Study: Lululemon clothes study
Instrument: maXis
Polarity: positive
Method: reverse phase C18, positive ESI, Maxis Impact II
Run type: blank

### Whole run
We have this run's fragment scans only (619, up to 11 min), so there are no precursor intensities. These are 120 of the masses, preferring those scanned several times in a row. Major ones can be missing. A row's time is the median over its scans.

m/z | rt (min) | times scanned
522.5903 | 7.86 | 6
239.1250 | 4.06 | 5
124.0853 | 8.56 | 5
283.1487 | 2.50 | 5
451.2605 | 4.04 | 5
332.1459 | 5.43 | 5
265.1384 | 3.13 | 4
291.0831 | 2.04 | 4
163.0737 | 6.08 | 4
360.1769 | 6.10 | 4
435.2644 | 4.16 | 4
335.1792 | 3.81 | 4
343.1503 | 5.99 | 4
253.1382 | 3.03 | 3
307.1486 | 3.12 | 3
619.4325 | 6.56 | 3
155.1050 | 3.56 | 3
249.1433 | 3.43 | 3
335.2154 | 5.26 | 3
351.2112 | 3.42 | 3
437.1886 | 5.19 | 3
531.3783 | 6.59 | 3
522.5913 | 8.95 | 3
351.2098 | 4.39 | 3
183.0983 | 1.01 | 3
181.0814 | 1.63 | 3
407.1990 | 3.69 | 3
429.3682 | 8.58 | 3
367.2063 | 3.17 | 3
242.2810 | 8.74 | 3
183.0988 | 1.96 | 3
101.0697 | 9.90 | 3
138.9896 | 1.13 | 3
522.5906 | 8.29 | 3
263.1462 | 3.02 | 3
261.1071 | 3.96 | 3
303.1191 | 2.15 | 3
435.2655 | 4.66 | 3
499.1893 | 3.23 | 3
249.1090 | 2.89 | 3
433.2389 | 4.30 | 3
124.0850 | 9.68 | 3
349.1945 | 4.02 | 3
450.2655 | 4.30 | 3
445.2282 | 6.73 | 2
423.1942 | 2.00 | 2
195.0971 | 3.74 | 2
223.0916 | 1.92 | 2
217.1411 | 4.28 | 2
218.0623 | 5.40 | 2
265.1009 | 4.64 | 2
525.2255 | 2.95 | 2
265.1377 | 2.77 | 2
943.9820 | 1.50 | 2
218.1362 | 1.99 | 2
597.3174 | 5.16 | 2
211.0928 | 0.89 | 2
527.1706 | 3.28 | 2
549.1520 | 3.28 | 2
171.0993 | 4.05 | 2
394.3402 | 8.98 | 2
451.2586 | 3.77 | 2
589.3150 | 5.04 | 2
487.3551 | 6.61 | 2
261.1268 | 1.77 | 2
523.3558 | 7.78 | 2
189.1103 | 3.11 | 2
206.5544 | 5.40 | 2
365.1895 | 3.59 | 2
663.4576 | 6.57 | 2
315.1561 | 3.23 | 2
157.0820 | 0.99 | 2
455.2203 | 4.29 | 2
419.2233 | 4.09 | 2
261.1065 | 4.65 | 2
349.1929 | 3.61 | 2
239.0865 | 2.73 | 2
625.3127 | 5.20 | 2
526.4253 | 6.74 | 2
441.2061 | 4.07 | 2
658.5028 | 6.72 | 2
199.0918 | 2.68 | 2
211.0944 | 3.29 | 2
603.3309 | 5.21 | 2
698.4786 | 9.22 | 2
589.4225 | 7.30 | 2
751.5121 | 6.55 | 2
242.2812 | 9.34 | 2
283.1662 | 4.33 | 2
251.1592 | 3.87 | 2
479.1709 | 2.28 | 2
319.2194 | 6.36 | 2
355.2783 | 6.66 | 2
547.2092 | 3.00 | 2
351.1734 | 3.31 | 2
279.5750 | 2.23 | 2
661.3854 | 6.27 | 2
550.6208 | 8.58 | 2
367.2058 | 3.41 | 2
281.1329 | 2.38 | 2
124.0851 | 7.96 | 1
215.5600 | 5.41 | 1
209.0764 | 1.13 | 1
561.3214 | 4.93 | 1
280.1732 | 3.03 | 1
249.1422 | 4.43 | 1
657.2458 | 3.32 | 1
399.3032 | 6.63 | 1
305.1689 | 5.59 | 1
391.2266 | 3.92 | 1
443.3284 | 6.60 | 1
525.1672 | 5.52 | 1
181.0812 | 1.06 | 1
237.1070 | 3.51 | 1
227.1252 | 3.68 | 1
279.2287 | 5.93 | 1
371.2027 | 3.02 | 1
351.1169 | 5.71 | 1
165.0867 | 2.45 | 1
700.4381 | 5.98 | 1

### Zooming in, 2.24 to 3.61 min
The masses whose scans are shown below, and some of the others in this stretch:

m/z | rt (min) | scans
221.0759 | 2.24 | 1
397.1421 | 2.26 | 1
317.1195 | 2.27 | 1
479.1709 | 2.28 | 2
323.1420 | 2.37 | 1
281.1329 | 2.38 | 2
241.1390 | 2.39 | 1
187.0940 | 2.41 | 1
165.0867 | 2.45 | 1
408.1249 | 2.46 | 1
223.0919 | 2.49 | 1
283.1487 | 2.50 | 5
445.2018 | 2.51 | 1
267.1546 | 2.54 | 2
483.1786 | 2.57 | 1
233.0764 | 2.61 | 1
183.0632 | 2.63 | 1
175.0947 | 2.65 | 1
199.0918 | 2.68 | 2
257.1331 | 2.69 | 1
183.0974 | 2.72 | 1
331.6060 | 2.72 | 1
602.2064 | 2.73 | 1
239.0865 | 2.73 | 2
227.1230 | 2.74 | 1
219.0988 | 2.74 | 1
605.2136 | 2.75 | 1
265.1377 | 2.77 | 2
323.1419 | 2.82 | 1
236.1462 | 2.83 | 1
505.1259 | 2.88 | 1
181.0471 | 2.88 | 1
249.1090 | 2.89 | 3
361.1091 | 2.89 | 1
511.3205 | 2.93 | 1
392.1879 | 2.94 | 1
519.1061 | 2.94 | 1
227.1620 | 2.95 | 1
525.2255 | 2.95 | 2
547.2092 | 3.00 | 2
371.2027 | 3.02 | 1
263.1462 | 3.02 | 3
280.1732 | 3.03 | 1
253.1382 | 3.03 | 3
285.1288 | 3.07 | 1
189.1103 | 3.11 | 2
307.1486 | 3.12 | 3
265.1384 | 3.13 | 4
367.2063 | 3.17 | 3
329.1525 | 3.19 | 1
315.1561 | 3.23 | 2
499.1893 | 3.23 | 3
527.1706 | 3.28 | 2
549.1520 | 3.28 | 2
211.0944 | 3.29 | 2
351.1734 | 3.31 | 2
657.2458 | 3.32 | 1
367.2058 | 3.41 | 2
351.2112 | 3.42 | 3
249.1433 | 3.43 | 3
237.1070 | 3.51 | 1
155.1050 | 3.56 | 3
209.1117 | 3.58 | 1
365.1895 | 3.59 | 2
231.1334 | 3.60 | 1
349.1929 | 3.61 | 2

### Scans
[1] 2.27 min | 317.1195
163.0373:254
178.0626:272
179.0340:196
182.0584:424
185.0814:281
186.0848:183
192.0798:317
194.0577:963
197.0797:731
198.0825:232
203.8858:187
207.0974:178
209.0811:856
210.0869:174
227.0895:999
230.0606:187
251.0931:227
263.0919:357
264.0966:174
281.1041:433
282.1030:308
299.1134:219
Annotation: Best ion formula, uncertain: C14H21O8+. May be an in-source fragment. Estimated probability 0.57.
Assigned peaks:
m/z 163.0373 C9H7O3+
m/z 185.0814 C9H13O4+ (loss of C5H8O4)
m/z 197.0797 C10H13O4+ (loss of C4H8O4)
m/z 209.0811 C11H13O4+ (loss of C3H8O4)
m/z 227.0895 C11H15O5+ (loss of C3H6O3)
m/z 251.0931 C13H15O5+
m/z 263.0919 C14H15O5+ (loss of 3 H2O)
m/z 281.1041 C14H17O6+ (loss of 2 H2O)
m/z 299.1134 C14H19O7+ (loss of H2O)

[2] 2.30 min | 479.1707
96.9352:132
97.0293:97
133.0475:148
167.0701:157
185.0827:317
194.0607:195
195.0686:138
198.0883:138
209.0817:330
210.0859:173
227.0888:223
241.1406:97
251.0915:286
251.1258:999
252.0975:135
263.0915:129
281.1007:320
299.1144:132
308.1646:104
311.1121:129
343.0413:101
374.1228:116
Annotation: [M+H]+ of C20H30O13; a weak lead is Kelampayoside A, COc1cc(OC2OC(COC3OCC(O)(CO)C3O)C(O)C(O)C2O)cc(OC)c1OC or something close to it. This scan alone may not settle the call. Estimated probability 0.53.
Assigned peaks:
m/z 97.0293 C5H5O2+
m/z 167.0701 C9H11O3+
m/z 185.0827 C9H13O4+
m/z 209.0817 C11H13O4+
m/z 227.0888 C11H15O5+
m/z 251.0915 C13H15O5+
m/z 251.1258 C14H19O4+
m/z 263.0915 C14H15O5+
m/z 281.1007 C14H17O6+ (loss of C6H14O7)
m/z 299.1144 C14H19O7+ (loss of C6H12O6)
m/z 311.1121 C15H19O7+ (loss of C5H12O6)
Possible structures for C20H30O13 [M+H]+ (probability):
Kelampayoside A, COc1cc(OC2OC(COC3OCC(O)(CO)C3O)C(O)C(O)C2O)cc(OC)c1OC (0.11)
COc1cc(OC2OC(COC3OCC(O)C(O)C3O)C(O)C(O)C2O)cc(OC)c1OC (0.04)
not listed (0.85)

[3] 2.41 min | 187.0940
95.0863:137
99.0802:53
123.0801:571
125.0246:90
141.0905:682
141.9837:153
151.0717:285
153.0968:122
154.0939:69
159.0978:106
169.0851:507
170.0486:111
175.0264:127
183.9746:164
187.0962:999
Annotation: Likely formula C9H14O4 ([M+H]+, ion C9H15O4+). Estimated probability 0.89.
Assigned peaks:
m/z 95.0863 C7H11+ (loss of C2H4O4)
m/z 99.0802 C6H11O+ (loss of C3H4O3)
m/z 123.0801 C8H11O+ (loss of CH2O2 + H2O)
m/z 125.0246 C6H5O3+
m/z 141.0905 C8H13O2+ (loss of CH2O2)
m/z 169.0851 C9H13O3+ (loss of H2O)
m/z 187.0962 C9H15O4+ (precursor)

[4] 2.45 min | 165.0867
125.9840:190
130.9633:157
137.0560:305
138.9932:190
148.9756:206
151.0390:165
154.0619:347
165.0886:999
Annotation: Best ion formula, uncertain: C8H14NaO2+. This scan alone may not settle the call.

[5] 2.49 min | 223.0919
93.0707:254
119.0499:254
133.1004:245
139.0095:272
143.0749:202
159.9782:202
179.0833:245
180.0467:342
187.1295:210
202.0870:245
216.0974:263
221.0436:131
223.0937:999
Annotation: Best ion formula, uncertain: C10H16NaO4+. This ion alone may not settle the call. Some main peaks are unassigned, so the spectrum may be mixed.

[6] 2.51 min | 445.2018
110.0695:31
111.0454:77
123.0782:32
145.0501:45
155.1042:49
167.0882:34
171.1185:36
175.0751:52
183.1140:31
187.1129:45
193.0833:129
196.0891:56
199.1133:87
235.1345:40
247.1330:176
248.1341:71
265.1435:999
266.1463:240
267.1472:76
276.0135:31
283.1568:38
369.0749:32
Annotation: The ion is C21H33O10+. This scan alone may not settle the call. Estimated probability 0.93.
Assigned peaks:
m/z 111.0454 C6H7O2+
m/z 145.0501 C6H9O4+
m/z 175.0751 C11H11O2+
m/z 187.1129 C13H15O+
m/z 199.1133 C14H15O+
m/z 235.1345 C14H19O3+
m/z 247.1330 C15H19O3+ (loss of C6H14O7)
m/z 265.1435 C15H21O4+ (loss of C6H12O6)
Possible structures for C21H32O10 [M+H]+ (probability):
dihydrophaseic acid 4-O-glucoside, CC(C=CC1(O)C2(C)COC1(C)CC(OC1OC(CO)C(O)C(O)C1O)C2)=CC(=O)O (0.17)
not listed (0.83)

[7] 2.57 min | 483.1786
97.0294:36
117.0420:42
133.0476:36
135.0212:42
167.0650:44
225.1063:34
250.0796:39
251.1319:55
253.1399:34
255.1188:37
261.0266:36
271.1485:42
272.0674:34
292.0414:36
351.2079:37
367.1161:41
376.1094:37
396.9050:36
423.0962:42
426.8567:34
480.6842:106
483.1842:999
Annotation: Best ion formula, uncertain: C21H32NaO11+. This ion alone may not settle the call.

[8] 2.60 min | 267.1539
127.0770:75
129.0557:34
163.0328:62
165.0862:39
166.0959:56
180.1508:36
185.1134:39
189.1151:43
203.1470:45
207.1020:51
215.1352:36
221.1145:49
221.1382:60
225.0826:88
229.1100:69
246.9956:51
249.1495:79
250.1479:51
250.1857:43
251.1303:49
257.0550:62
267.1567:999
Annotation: Best ion formula, uncertain: C13H24NaO4+. This scan alone may not settle the call.

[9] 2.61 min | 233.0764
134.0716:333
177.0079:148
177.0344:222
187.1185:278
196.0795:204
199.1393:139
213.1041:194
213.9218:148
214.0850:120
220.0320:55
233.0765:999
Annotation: Best ion formula, uncertain: C11H14NaO4+. This ion alone may not settle the call.

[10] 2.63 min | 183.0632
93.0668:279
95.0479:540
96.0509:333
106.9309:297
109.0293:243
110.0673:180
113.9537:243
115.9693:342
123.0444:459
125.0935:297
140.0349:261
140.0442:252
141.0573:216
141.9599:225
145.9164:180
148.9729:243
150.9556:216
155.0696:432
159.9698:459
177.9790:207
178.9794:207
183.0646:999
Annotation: Best ion formula, uncertain: C9H11O4+. Some main peaks are unassigned, so the spectrum may be mixed.

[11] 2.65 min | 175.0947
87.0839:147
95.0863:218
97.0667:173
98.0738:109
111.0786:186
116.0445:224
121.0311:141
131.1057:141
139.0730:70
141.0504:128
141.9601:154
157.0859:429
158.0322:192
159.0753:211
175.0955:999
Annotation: The ion is C8H15O4+. This scan alone may not settle the call.

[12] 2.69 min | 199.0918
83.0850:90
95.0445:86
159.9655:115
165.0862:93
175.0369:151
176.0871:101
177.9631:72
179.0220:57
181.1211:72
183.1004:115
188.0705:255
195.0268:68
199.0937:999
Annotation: Best ion formula, uncertain: C8H16NaO4+. This ion alone may not settle the call.

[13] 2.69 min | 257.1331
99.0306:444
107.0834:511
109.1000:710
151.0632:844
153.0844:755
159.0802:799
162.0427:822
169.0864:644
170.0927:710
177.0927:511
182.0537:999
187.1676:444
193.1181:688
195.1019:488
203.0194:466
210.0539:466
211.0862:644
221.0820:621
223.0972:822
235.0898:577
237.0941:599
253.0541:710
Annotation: Best ion formula, uncertain: C11H22NaO5+. This ion alone may not settle the call.

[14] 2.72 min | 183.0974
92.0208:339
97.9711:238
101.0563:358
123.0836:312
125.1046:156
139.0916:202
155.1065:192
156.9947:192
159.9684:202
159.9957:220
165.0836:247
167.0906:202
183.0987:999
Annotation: Best ion formula, uncertain: C8H16NaO3+. This ion alone may not settle the call. Some main peaks are unassigned, so the spectrum may be mixed.

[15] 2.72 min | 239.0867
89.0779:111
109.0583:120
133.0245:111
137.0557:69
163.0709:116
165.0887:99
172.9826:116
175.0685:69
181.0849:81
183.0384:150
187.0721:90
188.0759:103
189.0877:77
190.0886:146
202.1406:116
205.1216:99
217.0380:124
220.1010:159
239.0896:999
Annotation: Best ion formula, uncertain: C10H16NaO5+. This ion alone may not settle the call.

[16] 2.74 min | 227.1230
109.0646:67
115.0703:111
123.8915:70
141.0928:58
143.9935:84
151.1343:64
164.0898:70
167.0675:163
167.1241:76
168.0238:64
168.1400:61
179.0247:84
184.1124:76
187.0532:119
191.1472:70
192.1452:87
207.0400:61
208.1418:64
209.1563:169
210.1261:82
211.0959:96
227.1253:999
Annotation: Best ion formula, uncertain: C10H20NaO4+. This ion alone may not settle the call.

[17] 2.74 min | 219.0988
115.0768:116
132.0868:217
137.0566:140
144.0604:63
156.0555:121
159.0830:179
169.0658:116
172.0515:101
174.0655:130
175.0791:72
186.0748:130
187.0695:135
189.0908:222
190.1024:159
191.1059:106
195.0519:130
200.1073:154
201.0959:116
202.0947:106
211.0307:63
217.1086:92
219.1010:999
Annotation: The ion is C13H15O3+. This scan alone may not settle the call.

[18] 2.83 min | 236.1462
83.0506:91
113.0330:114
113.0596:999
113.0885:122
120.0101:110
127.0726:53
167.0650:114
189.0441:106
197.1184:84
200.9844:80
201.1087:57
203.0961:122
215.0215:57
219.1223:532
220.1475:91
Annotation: The ion is C10H22NO5+. This scan alone may not settle the call. Estimated probability 0.93.
Assigned peaks:
m/z 83.0506 C5H7O+
m/z 113.0596 C6H9O2+
m/z 219.1223 C10H19O5+ (loss of NH3)

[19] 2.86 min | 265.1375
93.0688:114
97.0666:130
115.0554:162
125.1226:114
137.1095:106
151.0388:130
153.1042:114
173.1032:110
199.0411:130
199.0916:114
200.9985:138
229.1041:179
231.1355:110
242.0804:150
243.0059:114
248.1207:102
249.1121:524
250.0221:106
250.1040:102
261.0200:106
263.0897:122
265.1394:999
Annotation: Best ion formula, uncertain: C13H22NaO4+. This ion alone may not settle the call.

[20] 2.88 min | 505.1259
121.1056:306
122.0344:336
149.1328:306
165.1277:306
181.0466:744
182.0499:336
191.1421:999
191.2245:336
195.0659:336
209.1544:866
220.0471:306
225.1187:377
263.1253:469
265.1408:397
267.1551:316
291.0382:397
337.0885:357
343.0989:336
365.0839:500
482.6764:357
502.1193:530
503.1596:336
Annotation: Likely formula C22H26O12 ([M+Na]+, ion C22H26NaO12+). This ion alone may not settle the call. Estimated probability 0.71.
Assigned peaks:
m/z 149.1328 C11H17+
m/z 165.1277 C11H17O+
m/z 181.0466 C7H10NaO4+
m/z 195.0659 C10H11O4+
m/z 209.1544 C13H21O2+
m/z 291.0382 C10H11O10+

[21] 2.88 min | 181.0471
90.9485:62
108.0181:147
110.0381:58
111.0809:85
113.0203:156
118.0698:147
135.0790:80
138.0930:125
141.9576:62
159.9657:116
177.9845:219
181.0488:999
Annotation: Best ion formula, uncertain: C9H9O4+. This scan alone may not settle the call.

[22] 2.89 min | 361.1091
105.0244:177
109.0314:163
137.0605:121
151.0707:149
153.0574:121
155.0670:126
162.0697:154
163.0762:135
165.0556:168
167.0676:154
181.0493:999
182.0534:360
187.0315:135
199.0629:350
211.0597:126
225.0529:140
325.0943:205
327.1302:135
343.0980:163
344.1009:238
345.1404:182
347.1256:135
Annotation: Best ion formula, uncertain: C15H21O10+. This scan alone may not settle the call. Some main peaks are unassigned, so the spectrum may be mixed.

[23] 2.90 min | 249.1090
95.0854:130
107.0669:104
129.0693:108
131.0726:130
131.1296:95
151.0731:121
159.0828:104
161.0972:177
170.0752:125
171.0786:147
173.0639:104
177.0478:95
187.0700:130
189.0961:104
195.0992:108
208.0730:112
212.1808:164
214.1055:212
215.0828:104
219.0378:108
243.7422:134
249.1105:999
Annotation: Best ion formula, uncertain: C14H17O4+. This scan alone may not settle the call.

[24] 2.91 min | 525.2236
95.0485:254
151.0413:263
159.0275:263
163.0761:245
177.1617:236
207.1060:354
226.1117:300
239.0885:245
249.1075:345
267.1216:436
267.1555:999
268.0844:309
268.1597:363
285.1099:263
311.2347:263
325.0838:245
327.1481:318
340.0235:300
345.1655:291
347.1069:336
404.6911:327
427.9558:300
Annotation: Best ion formula, uncertain: C24H38NaO11+. This ion alone may not settle the call. Estimated probability 0.68.
Assigned peaks:
m/z 163.0761 C10H11O2+
m/z 249.1075 C12H18NaO4+
m/z 267.1555 C13H24NaO4+
m/z 345.1655 C18H26NaO5+ (loss of C6H12O6)
m/z 347.1069 C16H20NaO7+ (loss of C8H18O4)

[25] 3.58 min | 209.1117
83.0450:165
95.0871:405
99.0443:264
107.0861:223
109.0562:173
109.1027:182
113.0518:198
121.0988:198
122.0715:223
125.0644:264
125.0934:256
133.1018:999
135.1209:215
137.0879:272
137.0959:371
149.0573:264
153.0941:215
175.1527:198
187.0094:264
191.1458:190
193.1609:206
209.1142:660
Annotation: Low-mass fragments fit 109.1027 C8H13+, 107.0861 C8H11+, 95.0871 C7H11+. No confident formula. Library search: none.

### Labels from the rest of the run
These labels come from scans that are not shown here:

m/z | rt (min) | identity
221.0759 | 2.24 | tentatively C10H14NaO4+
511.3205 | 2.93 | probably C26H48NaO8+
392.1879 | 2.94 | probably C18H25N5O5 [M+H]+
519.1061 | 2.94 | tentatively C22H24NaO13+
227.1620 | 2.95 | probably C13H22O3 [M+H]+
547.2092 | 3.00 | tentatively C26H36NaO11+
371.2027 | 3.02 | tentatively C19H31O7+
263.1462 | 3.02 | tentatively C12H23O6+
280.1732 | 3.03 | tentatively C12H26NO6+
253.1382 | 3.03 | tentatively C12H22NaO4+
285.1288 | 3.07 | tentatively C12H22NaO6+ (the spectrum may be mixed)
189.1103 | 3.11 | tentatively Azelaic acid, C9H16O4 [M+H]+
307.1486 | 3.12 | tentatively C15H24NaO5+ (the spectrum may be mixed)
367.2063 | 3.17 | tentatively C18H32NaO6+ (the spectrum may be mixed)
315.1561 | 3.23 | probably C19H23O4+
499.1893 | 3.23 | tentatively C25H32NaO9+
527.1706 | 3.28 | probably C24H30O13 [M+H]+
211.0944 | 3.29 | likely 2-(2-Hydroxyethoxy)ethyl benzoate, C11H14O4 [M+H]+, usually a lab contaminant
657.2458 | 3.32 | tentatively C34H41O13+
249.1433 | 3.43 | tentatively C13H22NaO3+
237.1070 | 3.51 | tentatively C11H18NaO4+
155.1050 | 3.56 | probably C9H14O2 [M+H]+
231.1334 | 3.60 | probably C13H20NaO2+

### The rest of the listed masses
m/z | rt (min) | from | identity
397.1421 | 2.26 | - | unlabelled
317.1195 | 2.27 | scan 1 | tentatively C14H21O8+
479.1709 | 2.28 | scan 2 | tentatively Kelampayoside A or an isomer, C20H30O13 [M+H]+
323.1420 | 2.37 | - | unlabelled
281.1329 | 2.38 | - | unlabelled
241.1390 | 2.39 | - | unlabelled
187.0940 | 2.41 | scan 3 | probably C9H14O4 [M+H]+
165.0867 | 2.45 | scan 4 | tentatively C8H14NaO2+
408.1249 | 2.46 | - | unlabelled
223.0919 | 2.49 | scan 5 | tentatively C10H16NaO4+ (the spectrum may be mixed)
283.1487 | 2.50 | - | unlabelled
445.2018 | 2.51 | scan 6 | probably C21H33O10+
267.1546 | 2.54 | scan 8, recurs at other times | tentatively C13H24NaO4+ (perhaps background, or a peak's tail)
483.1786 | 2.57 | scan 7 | tentatively C21H32NaO11+
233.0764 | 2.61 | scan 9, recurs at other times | tentatively C11H14NaO4+ (perhaps background, or a peak's tail)
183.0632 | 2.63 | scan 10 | tentatively C9H11O4+ (the spectrum may be mixed)
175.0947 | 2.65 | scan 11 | probably C8H15O4+
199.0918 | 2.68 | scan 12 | tentatively C8H16NaO4+
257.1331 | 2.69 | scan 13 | tentatively C11H22NaO5+
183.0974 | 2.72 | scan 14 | tentatively C8H16NaO3+ (the spectrum may be mixed)
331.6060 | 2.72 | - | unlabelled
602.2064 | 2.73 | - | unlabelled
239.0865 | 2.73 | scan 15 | tentatively C10H16NaO5+
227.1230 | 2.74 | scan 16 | tentatively C10H20NaO4+
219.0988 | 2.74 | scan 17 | probably C13H15O3+
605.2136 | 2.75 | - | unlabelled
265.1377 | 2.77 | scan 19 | tentatively C13H22NaO4+
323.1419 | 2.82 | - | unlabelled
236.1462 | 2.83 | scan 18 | probably C10H22NO5+
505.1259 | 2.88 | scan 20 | probably C22H26O12 [M+Na]+
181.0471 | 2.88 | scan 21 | tentatively C9H9O4+
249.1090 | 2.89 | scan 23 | tentatively C14H17O4+
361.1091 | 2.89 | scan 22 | tentatively C15H21O10+ (the spectrum may be mixed)
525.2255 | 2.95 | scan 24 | tentatively C24H38NaO11+
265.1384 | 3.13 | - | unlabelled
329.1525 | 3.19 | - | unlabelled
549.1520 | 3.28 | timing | probably [M+Na]+ of the molecule that gives 527.1706 (C24H30O13)
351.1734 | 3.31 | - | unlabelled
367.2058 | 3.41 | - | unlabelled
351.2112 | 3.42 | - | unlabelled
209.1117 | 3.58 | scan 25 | unlabelled
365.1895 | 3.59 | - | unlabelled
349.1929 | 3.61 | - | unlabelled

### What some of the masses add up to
- At 3.28 min, 2 masses probably come from one molecule, C24H30O13: 527.1706 [M+H]+ and 549.1520 [M+Na]+.